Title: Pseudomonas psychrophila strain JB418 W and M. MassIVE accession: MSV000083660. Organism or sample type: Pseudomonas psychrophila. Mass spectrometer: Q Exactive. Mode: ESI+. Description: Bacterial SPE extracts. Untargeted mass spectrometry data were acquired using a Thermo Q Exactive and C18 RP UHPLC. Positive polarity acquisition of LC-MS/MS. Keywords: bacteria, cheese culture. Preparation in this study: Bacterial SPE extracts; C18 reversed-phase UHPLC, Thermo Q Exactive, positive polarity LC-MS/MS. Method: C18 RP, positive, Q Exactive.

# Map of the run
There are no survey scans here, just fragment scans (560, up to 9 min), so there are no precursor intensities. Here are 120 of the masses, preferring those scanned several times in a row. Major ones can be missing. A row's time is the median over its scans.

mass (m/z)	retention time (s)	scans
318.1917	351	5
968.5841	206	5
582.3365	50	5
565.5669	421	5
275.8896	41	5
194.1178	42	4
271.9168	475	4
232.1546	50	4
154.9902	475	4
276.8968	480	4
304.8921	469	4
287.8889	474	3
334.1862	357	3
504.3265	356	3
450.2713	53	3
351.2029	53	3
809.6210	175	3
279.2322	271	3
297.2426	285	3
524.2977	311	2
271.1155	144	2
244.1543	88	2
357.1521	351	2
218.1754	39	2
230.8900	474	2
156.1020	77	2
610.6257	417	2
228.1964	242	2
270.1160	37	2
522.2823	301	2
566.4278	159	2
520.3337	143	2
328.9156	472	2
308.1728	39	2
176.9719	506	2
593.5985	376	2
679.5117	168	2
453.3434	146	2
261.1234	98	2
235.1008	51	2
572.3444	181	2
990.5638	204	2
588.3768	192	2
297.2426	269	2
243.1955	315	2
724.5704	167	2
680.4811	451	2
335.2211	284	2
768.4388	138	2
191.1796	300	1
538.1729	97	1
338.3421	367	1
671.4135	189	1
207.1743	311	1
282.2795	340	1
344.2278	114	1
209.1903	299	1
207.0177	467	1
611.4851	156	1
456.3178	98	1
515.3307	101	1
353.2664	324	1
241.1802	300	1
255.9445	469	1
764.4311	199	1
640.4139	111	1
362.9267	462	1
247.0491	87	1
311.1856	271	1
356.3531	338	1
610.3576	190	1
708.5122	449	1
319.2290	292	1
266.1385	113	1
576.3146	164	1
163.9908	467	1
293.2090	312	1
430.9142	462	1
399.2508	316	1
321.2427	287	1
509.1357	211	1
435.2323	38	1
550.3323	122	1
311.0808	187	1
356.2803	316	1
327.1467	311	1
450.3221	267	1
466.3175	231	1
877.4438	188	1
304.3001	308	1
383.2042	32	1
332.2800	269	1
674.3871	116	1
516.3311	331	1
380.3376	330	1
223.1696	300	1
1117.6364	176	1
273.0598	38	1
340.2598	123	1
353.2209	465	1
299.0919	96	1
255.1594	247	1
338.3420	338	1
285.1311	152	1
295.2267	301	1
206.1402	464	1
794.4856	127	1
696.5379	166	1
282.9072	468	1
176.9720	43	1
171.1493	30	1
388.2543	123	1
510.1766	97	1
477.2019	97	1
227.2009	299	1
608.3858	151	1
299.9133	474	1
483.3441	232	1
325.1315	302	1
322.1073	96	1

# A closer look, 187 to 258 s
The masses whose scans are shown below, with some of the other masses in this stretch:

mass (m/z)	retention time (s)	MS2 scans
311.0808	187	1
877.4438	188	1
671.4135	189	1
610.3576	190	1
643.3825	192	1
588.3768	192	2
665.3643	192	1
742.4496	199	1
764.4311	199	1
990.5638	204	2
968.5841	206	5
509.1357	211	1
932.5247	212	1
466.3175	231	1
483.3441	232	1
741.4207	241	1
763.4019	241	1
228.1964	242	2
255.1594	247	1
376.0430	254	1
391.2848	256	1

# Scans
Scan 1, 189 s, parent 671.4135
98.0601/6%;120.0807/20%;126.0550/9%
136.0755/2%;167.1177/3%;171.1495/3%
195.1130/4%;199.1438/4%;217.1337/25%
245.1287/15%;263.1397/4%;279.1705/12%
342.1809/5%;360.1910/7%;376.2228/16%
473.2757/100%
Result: Ion C35H55N6O7+, likely [M+H]+ of C35H54N6O7; structure open. Estimated probability 1.00. Likely class: Polypeptides.
Structure candidates for C35H54N6O7 [M+H]+, most likely first:
- CC(C)CC(NC(=O)C(Cc1ccccc1)NC(=O)C1CCCN1C(=O)C1CCCN1C(=O)C(NC(=O)C(N)C(C)C)C(C)C)C(=O)O, p=47%
- CCC(C)C(NC(=O)C(Cc1ccccc1)NC(=O)C1CCCN1C(=O)C1CCCN1C(=O)C(NC(=O)C(N)C(C)C)C(C)C)C(=O)O (in silico), p=3%
- something else, p=50%
Assigned peaks:
- 473.2757 = C25H37N4O5+
- 376.2228 = C20H30N3O4+
- 360.1910 = C19H26N3O4+
- 342.1809 = C19H24N3O3+
- 279.1705 = C15H23N2O3+
- 245.1287 = C14H17N2O2+
- 217.1337 = C13H17N2O+
- 126.0550 = C6H8NO2+
- 120.0807 = C8H10N+
- 98.0601 = C5H8NO+

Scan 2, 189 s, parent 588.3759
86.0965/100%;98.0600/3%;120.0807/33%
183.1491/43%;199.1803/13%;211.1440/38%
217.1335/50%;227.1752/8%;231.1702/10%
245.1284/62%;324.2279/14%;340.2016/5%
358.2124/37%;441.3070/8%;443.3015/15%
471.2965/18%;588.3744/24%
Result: [M+H]+ of C31H49N5O6; a weak lead is CCC(C)C(NC(=O)C1CCCN1C(=O)C(N)Cc1ccccc1)C(=O)NC(CC(C)C)C(=O)NC(C(=O)O)C(C)C or something close to it. Estimated probability 0.53. Likely class: Polypeptides.
Assigned peaks:
- 588.3744 = C31H50N5O6+ precursor
- 471.2965 = C26H39N4O4+
- 443.3015 = C25H39N4O3+
- 441.3070 = C22H41N4O5+
- 358.2124 = C20H28N3O3+
- 340.2016 = C20H26N3O2+
- 324.2279 = C17H30N3O3+
- 245.1284 = C14H17N2O2+
- 231.1702 = C11H23N2O3+
- 227.1752 = C12H23N2O2+
- 217.1335 = C13H17N2O+
- 211.1440 = C11H19N2O2+
- 199.1803 = C11H23N2O+
- 183.1491 = C10H19N2O+
- 120.0807 = C8H10N+
- 86.0965 = C5H12N+

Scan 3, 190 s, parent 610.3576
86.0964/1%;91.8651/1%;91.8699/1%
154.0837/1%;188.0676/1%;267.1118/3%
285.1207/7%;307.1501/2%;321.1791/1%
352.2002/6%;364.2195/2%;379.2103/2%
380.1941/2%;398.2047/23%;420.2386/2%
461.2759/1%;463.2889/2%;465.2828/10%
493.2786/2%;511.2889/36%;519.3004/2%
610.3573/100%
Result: Elutes with scan 2, and together they fit one molecule, C31H49N5O6, as [M+H]+ there and [M+Na]+ here. Going by this scan only: [M+Na]+ of C31H49N5O6; a weak lead is CCC(C)C(NC(=O)C(NC(=O)C1CCCN1C(=O)C(N)Cc1ccccc1)C(C)CC)C(=O)NC(C(=O)O)C(C)C or something close to it. Estimated probability 0.52. Likely class: Polypeptides.
Assigned peaks:
- 610.3573 = C31H49N5NaO6+ precursor
- 465.2828 = C25H38N4NaO3+

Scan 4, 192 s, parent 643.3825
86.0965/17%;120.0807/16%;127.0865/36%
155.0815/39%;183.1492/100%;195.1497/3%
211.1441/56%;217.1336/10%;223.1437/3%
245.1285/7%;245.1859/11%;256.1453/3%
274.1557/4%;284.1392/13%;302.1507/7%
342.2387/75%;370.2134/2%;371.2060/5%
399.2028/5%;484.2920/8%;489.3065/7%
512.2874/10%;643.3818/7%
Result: Ion C33H51N6O7+, likely [M+H]+ of C33H50N6O7; structure open. Estimated probability 0.82. Likely class: Polypeptides.
Structure candidates for C33H50N6O7 [M+H]+, most likely first:
- CCC(C)C(NC(=O)C(NC(=O)C1CCCN1C(=O)C(Cc1ccccc1)NC(=O)C1CCCN1C(=O)CN)C(C)CC)C(=O)O, p=9%
- CCC(C)C(NC(=O)C1CCCN1C(=O)C(Cc1ccccc1)NC(=O)C1CCCN1C(=O)CN)C(=O)NC(CC(C)C)C(=O)O, p=3%
- something else, p=88%
Assigned peaks:
- 643.3818 = C33H51N6O7+ precursor
- 512.2874 = C27H38N5O5+
- 489.3065 = C26H41N4O5+
- 484.2920 = C26H38N5O4+
- 399.2028 = C21H27N4O4+
- 342.2387 = C17H32N3O4+
- 302.1507 = C16H20N3O3+
- 284.1392 = C16H18N3O2+
- 245.1859 = C12H25N2O3+
- 245.1285 = C14H17N2O2+
- 217.1336 = C13H17N2O+
- 211.1441 = C11H19N2O2+
- 183.1492 = C10H19N2O+
- 155.0815 = C7H11N2O2+
- 127.0865 = C6H11N2O+
- 120.0807 = C8H10N+
- 86.0965 = C5H12N+

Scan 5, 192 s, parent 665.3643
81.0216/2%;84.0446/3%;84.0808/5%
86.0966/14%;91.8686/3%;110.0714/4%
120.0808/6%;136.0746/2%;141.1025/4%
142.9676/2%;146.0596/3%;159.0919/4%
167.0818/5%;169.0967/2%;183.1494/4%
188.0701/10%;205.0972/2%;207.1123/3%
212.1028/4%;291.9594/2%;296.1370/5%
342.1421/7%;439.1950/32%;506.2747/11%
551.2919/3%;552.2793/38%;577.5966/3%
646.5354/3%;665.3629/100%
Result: Appears at about the same time as scan 4, and the two masses fit one molecule, C33H50N6O7, as [M+H]+ there and [M+Na]+ here. So this ion is probably C33H50N6NaO7+.
Assigned peaks:
- 665.3629 = C33H50N6NaO7+ precursor
- 212.1028 = C9H14N3O3+
- 207.1123 = C11H15N2O2+
- 205.0972 = C11H13N2O2+
- 188.0701 = C11H10NO2+
- 183.1494 = C10H19N2O+
- 169.0967 = C8H13N2O2+
- 167.0818 = C8H11N2O2+
- 159.0919 = C10H11N2+
- 146.0596 = C9H8NO+
- 141.1025 = C7H13N2O+
- 120.0808 = C8H10N+
- 110.0714 = C5H8N3+
- 86.0966 = C5H12N+
- 84.0808 = C5H10N+
- 84.0446 = C4H6NO+

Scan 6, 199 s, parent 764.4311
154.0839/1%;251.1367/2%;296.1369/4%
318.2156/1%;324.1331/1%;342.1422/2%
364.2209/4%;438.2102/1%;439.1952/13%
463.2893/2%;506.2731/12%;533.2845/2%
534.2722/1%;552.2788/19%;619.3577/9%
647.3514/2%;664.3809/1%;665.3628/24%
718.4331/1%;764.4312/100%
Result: [M+Na]+ of C38H59N7O8; a weak lead is CCC(C)C(NC(=O)C(NC(=O)C1CCCN1C(=O)C(Cc1ccccc1)NC(=O)C1CCCN1C(=O)CN)C(C)CC)C(=O)NC(C(=O)O)C(C)C or something close to it. Estimated probability 0.52. Likely class: Polypeptides.
Structure candidates for C38H59N7O8 [M+Na]+, most likely first:
- CCC(C)C(NC(=O)C(NC(=O)C1CCCN1C(=O)C(Cc1ccccc1)NC(=O)C1CCCN1C(=O)CN)C(C)CC)C(=O)NC(C(=O)O)C(C)C, p=34%
- CCC(C)C(NC(=O)C1CCCN1C(=O)C(Cc1ccccc1)NC(=O)C1CCCN1C(=O)CN)C(=O)NC(CC(C)C)C(=O)NC(C(=O)O)C(C)C, p=16%
- something else, p=50%
Assigned peaks:
- 764.4312 = C38H59N7NaO8+ precursor
- 647.3514 = C33H48N6NaO6+
- 318.2156 = C16H29N3NaO2+
- 251.1367 = C11H20N2NaO3+

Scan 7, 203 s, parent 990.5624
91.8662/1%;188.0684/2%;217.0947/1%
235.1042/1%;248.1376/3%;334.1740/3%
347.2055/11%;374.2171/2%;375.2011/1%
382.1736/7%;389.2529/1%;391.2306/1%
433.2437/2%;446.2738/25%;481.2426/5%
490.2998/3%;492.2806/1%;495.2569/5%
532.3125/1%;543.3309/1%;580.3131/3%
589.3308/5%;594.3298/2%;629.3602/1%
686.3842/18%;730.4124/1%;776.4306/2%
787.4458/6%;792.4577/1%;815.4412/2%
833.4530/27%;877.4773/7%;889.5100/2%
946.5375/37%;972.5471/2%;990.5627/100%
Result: [M+Na]+ of C49H77N9O11; a weak lead is CC(C)CC(NC(=O)C(Cc1ccccc1)NC(=O)C1CCCN1C(=O)C1CCCN1C(=O)C(NC(=O)C(NC(=O)C(NC(=O)C1CCCN1C(=O)C(N)C(C)O)C(C)C)C(C)C)C(C)C)C(=O)O or something close to it. Estimated probability 0.51. Likely class: Polypeptides.
Structure candidates for C49H77N9O11 [M+Na]+, most likely first:
- CC(C)CC(NC(=O)C(Cc1ccccc1)NC(=O)C1CCCN1C(=O)C1CCCN1C(=O)C(NC(=O)C(NC(=O)C(NC(=O)C1CCCN1C(=O)C(N)C(C)O)C(C)C)C(C)C)C(C)C)C(=O)O, p=18%
- something else, p=82%
Assigned peaks:
- 990.5627 = C49H77N9NaO11+ precursor
- 889.5100 = C48H69N6O10+

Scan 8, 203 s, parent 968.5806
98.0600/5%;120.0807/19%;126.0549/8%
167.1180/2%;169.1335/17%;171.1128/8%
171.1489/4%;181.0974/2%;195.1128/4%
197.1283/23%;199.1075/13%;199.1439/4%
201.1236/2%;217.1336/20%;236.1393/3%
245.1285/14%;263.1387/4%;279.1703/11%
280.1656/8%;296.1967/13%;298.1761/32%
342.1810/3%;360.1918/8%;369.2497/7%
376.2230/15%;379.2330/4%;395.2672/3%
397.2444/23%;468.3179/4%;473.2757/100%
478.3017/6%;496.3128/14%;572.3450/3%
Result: Elutes with scan 7, and together they fit one molecule, C49H77N9O11, as [M+Na]+ there and [M+H]+ here. [M+H]+ of C49H77N9O11; a weak lead is CC(C)CC(NC(=O)C(Cc1ccccc1)NC(=O)C1CCCN1C(=O)C1CCCN1C(=O)C(NC(=O)C(NC(=O)C(NC(=O)C1CCCN1C(=O)C(N)C(C)O)C(C)C)C(C)C)C(C)C)C(=O)O or something close to it. Estimated probability 0.51. Likely class: Polypeptides.
Structure candidates for C49H77N9O11 [M+H]+, most likely first:
- CC(C)CC(NC(=O)C(Cc1ccccc1)NC(=O)C1CCCN1C(=O)C1CCCN1C(=O)C(NC(=O)C(NC(=O)C(NC(=O)C1CCCN1C(=O)C(N)C(C)O)C(C)C)C(C)C)C(C)C)C(=O)O, p=29%
- something else, p=71%
Assigned peaks:
- 296.1967 = C15H26N3O3+
- 280.1656 = C14H22N3O3+
- 279.1703 = C15H23N2O3+
- 263.1387 = C14H19N2O3+
- 245.1285 = C14H17N2O2+
- 217.1336 = C13H17N2O+
- 199.1075 = C9H15N2O3+
- 197.1283 = C10H17N2O2+
- 195.1128 = C10H15N2O2+
- 171.1489 = C9H19N2O+
- 171.1128 = C8H15N2O2+
- 169.1335 = C9H17N2O+
- 126.0549 = C6H8NO2+
- 120.0807 = C8H10N+
- 98.0600 = C5H8NO+

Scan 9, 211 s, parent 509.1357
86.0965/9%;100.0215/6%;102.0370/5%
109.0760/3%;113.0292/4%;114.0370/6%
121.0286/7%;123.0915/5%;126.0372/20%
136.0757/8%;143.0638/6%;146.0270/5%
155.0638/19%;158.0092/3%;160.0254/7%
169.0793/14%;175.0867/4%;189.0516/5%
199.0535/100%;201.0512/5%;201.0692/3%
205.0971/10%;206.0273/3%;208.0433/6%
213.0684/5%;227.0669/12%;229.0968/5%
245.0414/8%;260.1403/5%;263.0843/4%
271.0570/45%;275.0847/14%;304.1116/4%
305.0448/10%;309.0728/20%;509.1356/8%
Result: Ion C22H29N4O4S3+, likely [M+H]+ of C22H28N4O4S3; structure open. Estimated probability 0.78.
Assigned peaks:
- 509.1356 = C22H29N4O4S3+ precursor
- 309.0728 = C14H17N2O2S2+
- 304.1116 = C15H18N3O2S+
- 260.1403 = C14H18N3O2+
- 227.0669 = C10H15N2S2+
- 213.0684 = C9H13N2O2S+
- 208.0433 = C10H10NO2S+
- 205.0971 = C11H13N2O2+
- 201.0512 = C8H13N2S2+
- 189.0516 = C7H13N2S2+
- 175.0867 = C10H11N2O+
- 169.0793 = C8H13N2S+
- 160.0254 = C6H10NS2+
- 155.0638 = C7H11N2S+
- 146.0270 = C5H8NO2S+
- 143.0638 = C6H11N2S+
- 136.0757 = C8H10NO+
- 126.0372 = C6H8NS+
- 123.0915 = C7H11N2+
- 121.0286 = C7H5O2+
- 114.0370 = C5H8NS+
- 102.0370 = C4H8NS+
- 100.0215 = C4H6NS+
- 86.0965 = C5H12N+

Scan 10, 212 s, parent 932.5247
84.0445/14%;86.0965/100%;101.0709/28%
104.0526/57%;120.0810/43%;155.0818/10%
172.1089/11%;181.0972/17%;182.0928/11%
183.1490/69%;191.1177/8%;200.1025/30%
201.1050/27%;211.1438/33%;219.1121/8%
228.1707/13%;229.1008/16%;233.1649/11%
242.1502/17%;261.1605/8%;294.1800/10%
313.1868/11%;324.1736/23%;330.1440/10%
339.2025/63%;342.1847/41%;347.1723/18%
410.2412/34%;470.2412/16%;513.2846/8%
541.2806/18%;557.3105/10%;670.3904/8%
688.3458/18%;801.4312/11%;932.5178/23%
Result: Ion C45H74N9O10S+, likely [M+H]+ of C45H73N9O10S; structure open. Estimated probability 0.89. Likely class: Polypeptides.
Assigned peaks:
- 932.5178 = C45H74N9O10S+ precursor
- 233.1649 = C14H21N2O+
- 228.1707 = C11H22N3O2+
- 219.1121 = C12H15N2O2+
- 191.1177 = C11H15N2O+
- 183.1490 = C10H19N2O+
- 172.1089 = C7H14N3O2+
- 155.0818 = C7H11N2O2+
- 120.0810 = C8H10N+
- 104.0526 = C4H10NS+
- 101.0709 = C4H9N2O+
- 86.0965 = C5H12N+
- 84.0445 = C4H6NO+

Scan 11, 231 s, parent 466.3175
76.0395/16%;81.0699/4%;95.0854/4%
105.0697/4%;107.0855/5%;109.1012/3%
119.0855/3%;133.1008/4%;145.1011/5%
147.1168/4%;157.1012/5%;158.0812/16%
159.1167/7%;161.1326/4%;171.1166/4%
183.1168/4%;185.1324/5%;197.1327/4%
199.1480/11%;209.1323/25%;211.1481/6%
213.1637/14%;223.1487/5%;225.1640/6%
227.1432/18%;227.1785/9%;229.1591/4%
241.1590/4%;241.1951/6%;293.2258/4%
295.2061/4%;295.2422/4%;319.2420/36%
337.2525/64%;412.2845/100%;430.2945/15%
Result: Neutral formula C26H43NO6 ([M+H]+); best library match glycocholic acid, SMILES CC(CCC(=O)NCC(=O)O)C1CCC2C3C(O)CC4CC(O)CCC4(C)C3CC(O)C12C. Belongs to Lipids and lipid-like molecules > Steroids and steroid derivatives.
Assigned peaks:
- 430.2945 = C26H40NO4+ (2 H2O lost)
- 412.2845 = C26H38NO3+ (3 H2O lost)
- 337.2525 = C24H33O+
- 319.2420 = C24H31+
- 241.1951 = C18H25+
- 241.1590 = C17H21O+
- 227.1785 = C17H23+
- 227.1432 = C16H19O+
- 225.1640 = C17H21+
- 223.1487 = C17H19+
- 213.1637 = C16H21+
- 211.1481 = C16H19+
- 209.1323 = C16H17+
- 199.1480 = C15H19+
- 197.1327 = C15H17+
- 185.1324 = C14H17+
- 183.1168 = C14H15+
- 171.1166 = C13H15+
- 161.1326 = C12H17+
- 159.1167 = C12H15+
- 158.0812 = C7H12NO3+
- 157.1012 = C12H13+
- 147.1168 = C11H15+
- 145.1011 = C11H13+
- 133.1008 = C10H13+
- 119.0855 = C9H11+
- 109.1012 = C8H13+
- 107.0855 = C8H11+
- 105.0697 = C8H9+
- 95.0854 = C7H11+
- 81.0699 = C6H9+
- 76.0395 = C2H6NO2+

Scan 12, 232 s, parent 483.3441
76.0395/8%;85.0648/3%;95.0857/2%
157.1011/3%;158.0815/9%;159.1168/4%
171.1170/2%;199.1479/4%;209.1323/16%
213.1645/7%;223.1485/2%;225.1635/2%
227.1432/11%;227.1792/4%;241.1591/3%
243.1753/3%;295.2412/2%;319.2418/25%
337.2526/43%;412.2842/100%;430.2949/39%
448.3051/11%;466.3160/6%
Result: Elutes with scan 11, and together they fit one molecule, C26H43NO6, as [M+H]+ there and [M+NH4]+ here. Formula C26H43NO6, ion [M+NH4]+. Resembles glycocholic acid (CC(CCC(=O)NCC(=O)O)C1CCC2C3C(O)CC4CC(O)CCC4(C)C3CC(O)C12C) but not peak for peak; possibly an isomer. (Lipids and lipid-like molecules > Steroids and steroid derivatives).
Assigned peaks:
- 430.2949 = C26H40NO4+ (2 H2O + NH3 lost)
- 412.2842 = C26H38NO3+
- 337.2526 = C24H33O+
- 319.2418 = C24H31+
- 243.1753 = C17H23O+
- 241.1591 = C17H21O+
- 227.1792 = C17H23+
- 227.1432 = C16H19O+
- 225.1635 = C17H21+
- 223.1485 = C17H19+
- 213.1645 = C16H21+
- 209.1323 = C16H17+
- 199.1479 = C15H19+
- 159.1168 = C12H15+
- 158.0815 = C7H12NO3+
- 157.1011 = C12H13+
- 95.0857 = C7H11+
- 85.0648 = C5H9O+
- 76.0395 = C2H6NO2+

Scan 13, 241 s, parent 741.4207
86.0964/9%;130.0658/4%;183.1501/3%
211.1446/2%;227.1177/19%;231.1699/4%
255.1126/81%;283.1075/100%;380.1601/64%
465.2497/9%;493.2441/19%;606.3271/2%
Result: Tentative composition C38H57N6O9+. This ion alone may not settle the call. Estimated probability 0.72.
Assigned peaks:
- 380.1601 = C21H22N3O4+
- 283.1075 = C16H15N2O3+
- 255.1126 = C15H15N2O2+
- 231.1699 = C11H23N2O3+
- 227.1177 = C14H15N2O+
- 86.0964 = C5H12N+

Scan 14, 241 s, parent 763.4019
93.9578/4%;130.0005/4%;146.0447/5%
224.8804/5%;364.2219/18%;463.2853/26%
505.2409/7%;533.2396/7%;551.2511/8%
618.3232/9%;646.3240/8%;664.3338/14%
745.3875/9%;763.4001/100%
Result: Ion C38H56N6NaO9+, likely [M+Na]+ of C38H56N6O9; structure open. Estimated probability 0.71.
Assigned peaks:
- 763.4001 = C38H56N6NaO9+ precursor
- 745.3875 = C38H54N6NaO8+ (H2O lost)
- 551.2511 = C29H35N4O7+

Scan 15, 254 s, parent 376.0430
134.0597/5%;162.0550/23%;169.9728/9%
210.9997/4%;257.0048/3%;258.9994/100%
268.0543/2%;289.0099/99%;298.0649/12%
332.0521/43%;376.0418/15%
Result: Candidate ion formulas, none certain: C16H14N3O4S2+ 0.57. If right, neutral C16H13N3O4S2, [M+H]+. Assuming C16H14N3O4S2+: assigned product ions: 332.0521 C15H14N3O2S2+, 298.0649 C15H12N3O2S+, 289.0099 C13H9N2O2S2+, 258.9994 C12H7N2OS2+, 210.9997 C8H7N2OS2+, 169.9728 C6H4NOS2+, 162.0550 C9H8NO2+, 134.0597 C8H8NO+. Neutral losses: CO2 to 332.0521.

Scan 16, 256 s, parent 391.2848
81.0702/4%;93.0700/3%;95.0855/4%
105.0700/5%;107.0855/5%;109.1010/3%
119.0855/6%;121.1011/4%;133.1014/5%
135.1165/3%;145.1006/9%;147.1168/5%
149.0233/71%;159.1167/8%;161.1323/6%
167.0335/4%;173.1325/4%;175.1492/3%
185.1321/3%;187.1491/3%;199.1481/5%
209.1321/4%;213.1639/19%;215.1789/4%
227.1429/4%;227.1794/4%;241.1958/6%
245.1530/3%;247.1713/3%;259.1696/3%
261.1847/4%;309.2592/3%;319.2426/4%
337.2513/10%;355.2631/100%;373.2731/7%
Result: Likely 12-Ketolithocholic acid, CC(CCC(=O)O)C1CCC2C3CCC4CC(O)CCC4(C)C3CC(=O)C12C or a close isomer (C24H38O4, [M+H]+). Estimated probability 0.75. Likely class: Steroids and steroid derivatives.
Structure candidates for C24H38O4 [M+H]+, most likely first:
- 12-Ketolithocholic acid, CC(CCC(=O)O)C1CCC2C3CCC4CC(O)CCC4(C)C3CC(=O)C12C, p=28%
- 3beta-Hydroxy-11-oxo-5beta-cholan-24-oic Acid, CC(CCC(=O)O)C1CCC2C3CCC4CC(O)CCC4(C)C3C(=O)CC12C, p=12%
- 3alpha,7beta-Dihydroxy-5beta-chol-22-en-24-oic Acid, CC(C=CC(=O)O)C1CCC2C3C(O)CC4CC(O)CCC4(C)C3CCC12C, p=6%
- 7beta-Hydroxy-12-oxo-5beta-cholan-24-oic Acid, CC(CCC(=O)O)C1CCC2C3C(O)CC4CCCCC4(C)C3CC(=O)C12C, p=5%
- something else, p=49%
Assigned peaks:
- 373.2731 = C24H37O3+ (H2O lost)
- 355.2631 = C24H35O2+ (2 H2O lost)
- 337.2513 = C24H33O+ (3 H2O lost)
- 319.2426 = C24H31+
- 241.1958 = C18H25+
- 227.1794 = C17H23+
- 213.1639 = C16H21+
- 209.1321 = C16H17+
- 199.1481 = C15H19+
- 167.0335 = C8H7O4+
- 161.1323 = C12H17+
- 159.1167 = C12H15+
- 149.0233 = C8H5O3+
- 147.1168 = C11H15+
- 145.1006 = C11H13+
- 133.1014 = C10H13+
- 121.1011 = C9H13+
- 119.0855 = C9H11+
- 107.0855 = C8H11+
- 105.0700 = C8H9+
- 95.0855 = C7H11+

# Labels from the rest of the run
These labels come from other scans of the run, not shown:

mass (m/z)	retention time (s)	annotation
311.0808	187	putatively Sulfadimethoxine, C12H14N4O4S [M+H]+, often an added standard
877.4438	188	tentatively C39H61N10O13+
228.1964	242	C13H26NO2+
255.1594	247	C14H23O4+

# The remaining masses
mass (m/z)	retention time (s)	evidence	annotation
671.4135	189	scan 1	probably C35H54N6O7 [M+H]+
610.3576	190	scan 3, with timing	tentatively CCC(C)C(NC(=O)C(NC(=O)C1CCCN1C(=O)C(N)Cc1ccccc1)C(C)CC)C(=O)NC(C(=O)O)C(C)C or an isomer, C31H49N5O6 [M+Na]+, though it may just be [M+Na]+ of the molecule that gives 588.3768 (C31H49N5O6)
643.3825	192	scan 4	probably C33H50N6O7 [M+H]+
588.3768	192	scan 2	tentatively CCC(C)C(NC(=O)C1CCCN1C(=O)C(N)Cc1ccccc1)C(=O)NC(CC(C)C)C(=O)NC(C(=O)O)C(C)C or an isomer, C31H49N5O6 [M+H]+
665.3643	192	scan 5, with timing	probably [M+Na]+ of the molecule that gives 643.3825 (C33H50N6O7)
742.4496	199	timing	probably [M+H]+ of the molecule that gives 764.4311 (C38H59N7O8)
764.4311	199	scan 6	tentatively CCC(C)C(NC(=O)C(NC(=O)C1CCCN1C(=O)C(Cc1ccccc1)NC(=O)C1CCCN1C(=O)CN)C(C)CC)C(=O)NC(C(=O)O)C(C)C or an isomer, C38H59N7O8 [M+Na]+
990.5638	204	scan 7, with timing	probably [M+Na]+ of the molecule that gives 968.5841 (C49H77N9O11)
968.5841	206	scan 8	tentatively CC(C)CC(NC(=O)C(Cc1ccccc1)NC(=O)C1CCCN1C(=O)C1CCCN1C(=O)C(NC(=O)C(NC(=O)C(NC(=O)C1CCCN1C(=O)C(N)C(C)O)C(C)C)C(C)C)C(C)C)C(=O)O or an isomer, C49H77N9O11 [M+H]+
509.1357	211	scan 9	probably C22H28N4O4S3 [M+H]+
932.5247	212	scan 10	probably C45H73N9O10S [M+H]+
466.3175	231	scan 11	putatively glycocholic acid, C26H43NO6 [M+H]+
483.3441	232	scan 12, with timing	probably [M+NH4]+ of the molecule that gives 466.3175 (putatively glycocholic acid)
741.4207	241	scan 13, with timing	probably [M+H]+ of the molecule that gives 763.4019 (C38H56N6O9)
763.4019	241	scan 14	probably C38H56N6O9 [M+Na]+
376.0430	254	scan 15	not assigned
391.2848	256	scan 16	likely 12-Ketolithocholic acid or an isomer, C24H38O4 [M+H]+

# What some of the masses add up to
- At 192 s, 2 masses probably come from one molecule, C33H50N6O7: 643.3825 [M+H]+ and 665.3643 [M+Na]+.
- At 199 s, 2 masses probably come from one molecule, tentatively CCC(C)C(NC(=O)C(NC(=O)C1CCCN1C(=O)C(Cc1ccccc1)NC(=O)C1CCCN1C(=O)CN)C(C)CC)C(=O)NC(C(=O)O)C(C)C or an isomer (C38H59N7O8): 764.4311 [M+Na]+ and 742.4496 [M+H]+.
- At 206 s, 2 masses probably come from one molecule, tentatively CC(C)CC(NC(=O)C(Cc1ccccc1)NC(=O)C1CCCN1C(=O)C1CCCN1C(=O)C(NC(=O)C(NC(=O)C(NC(=O)C1CCCN1C(=O)C(N)C(C)O)C(C)C)C(C)C)C(C)C)C(=O)O or an isomer (C49H77N9O11): 968.5841 [M+H]+ and 990.5638 [M+Na]+.
- At 231 s, 2 masses probably come from one molecule, putatively glycocholic acid (C26H43NO6): 466.3175 [M+H]+ and 483.3441 [M+NH4]+.
- At 241 s, 2 masses probably come from one molecule, C38H56N6O9: 763.4019 [M+Na]+ and 741.4207 [M+H]+.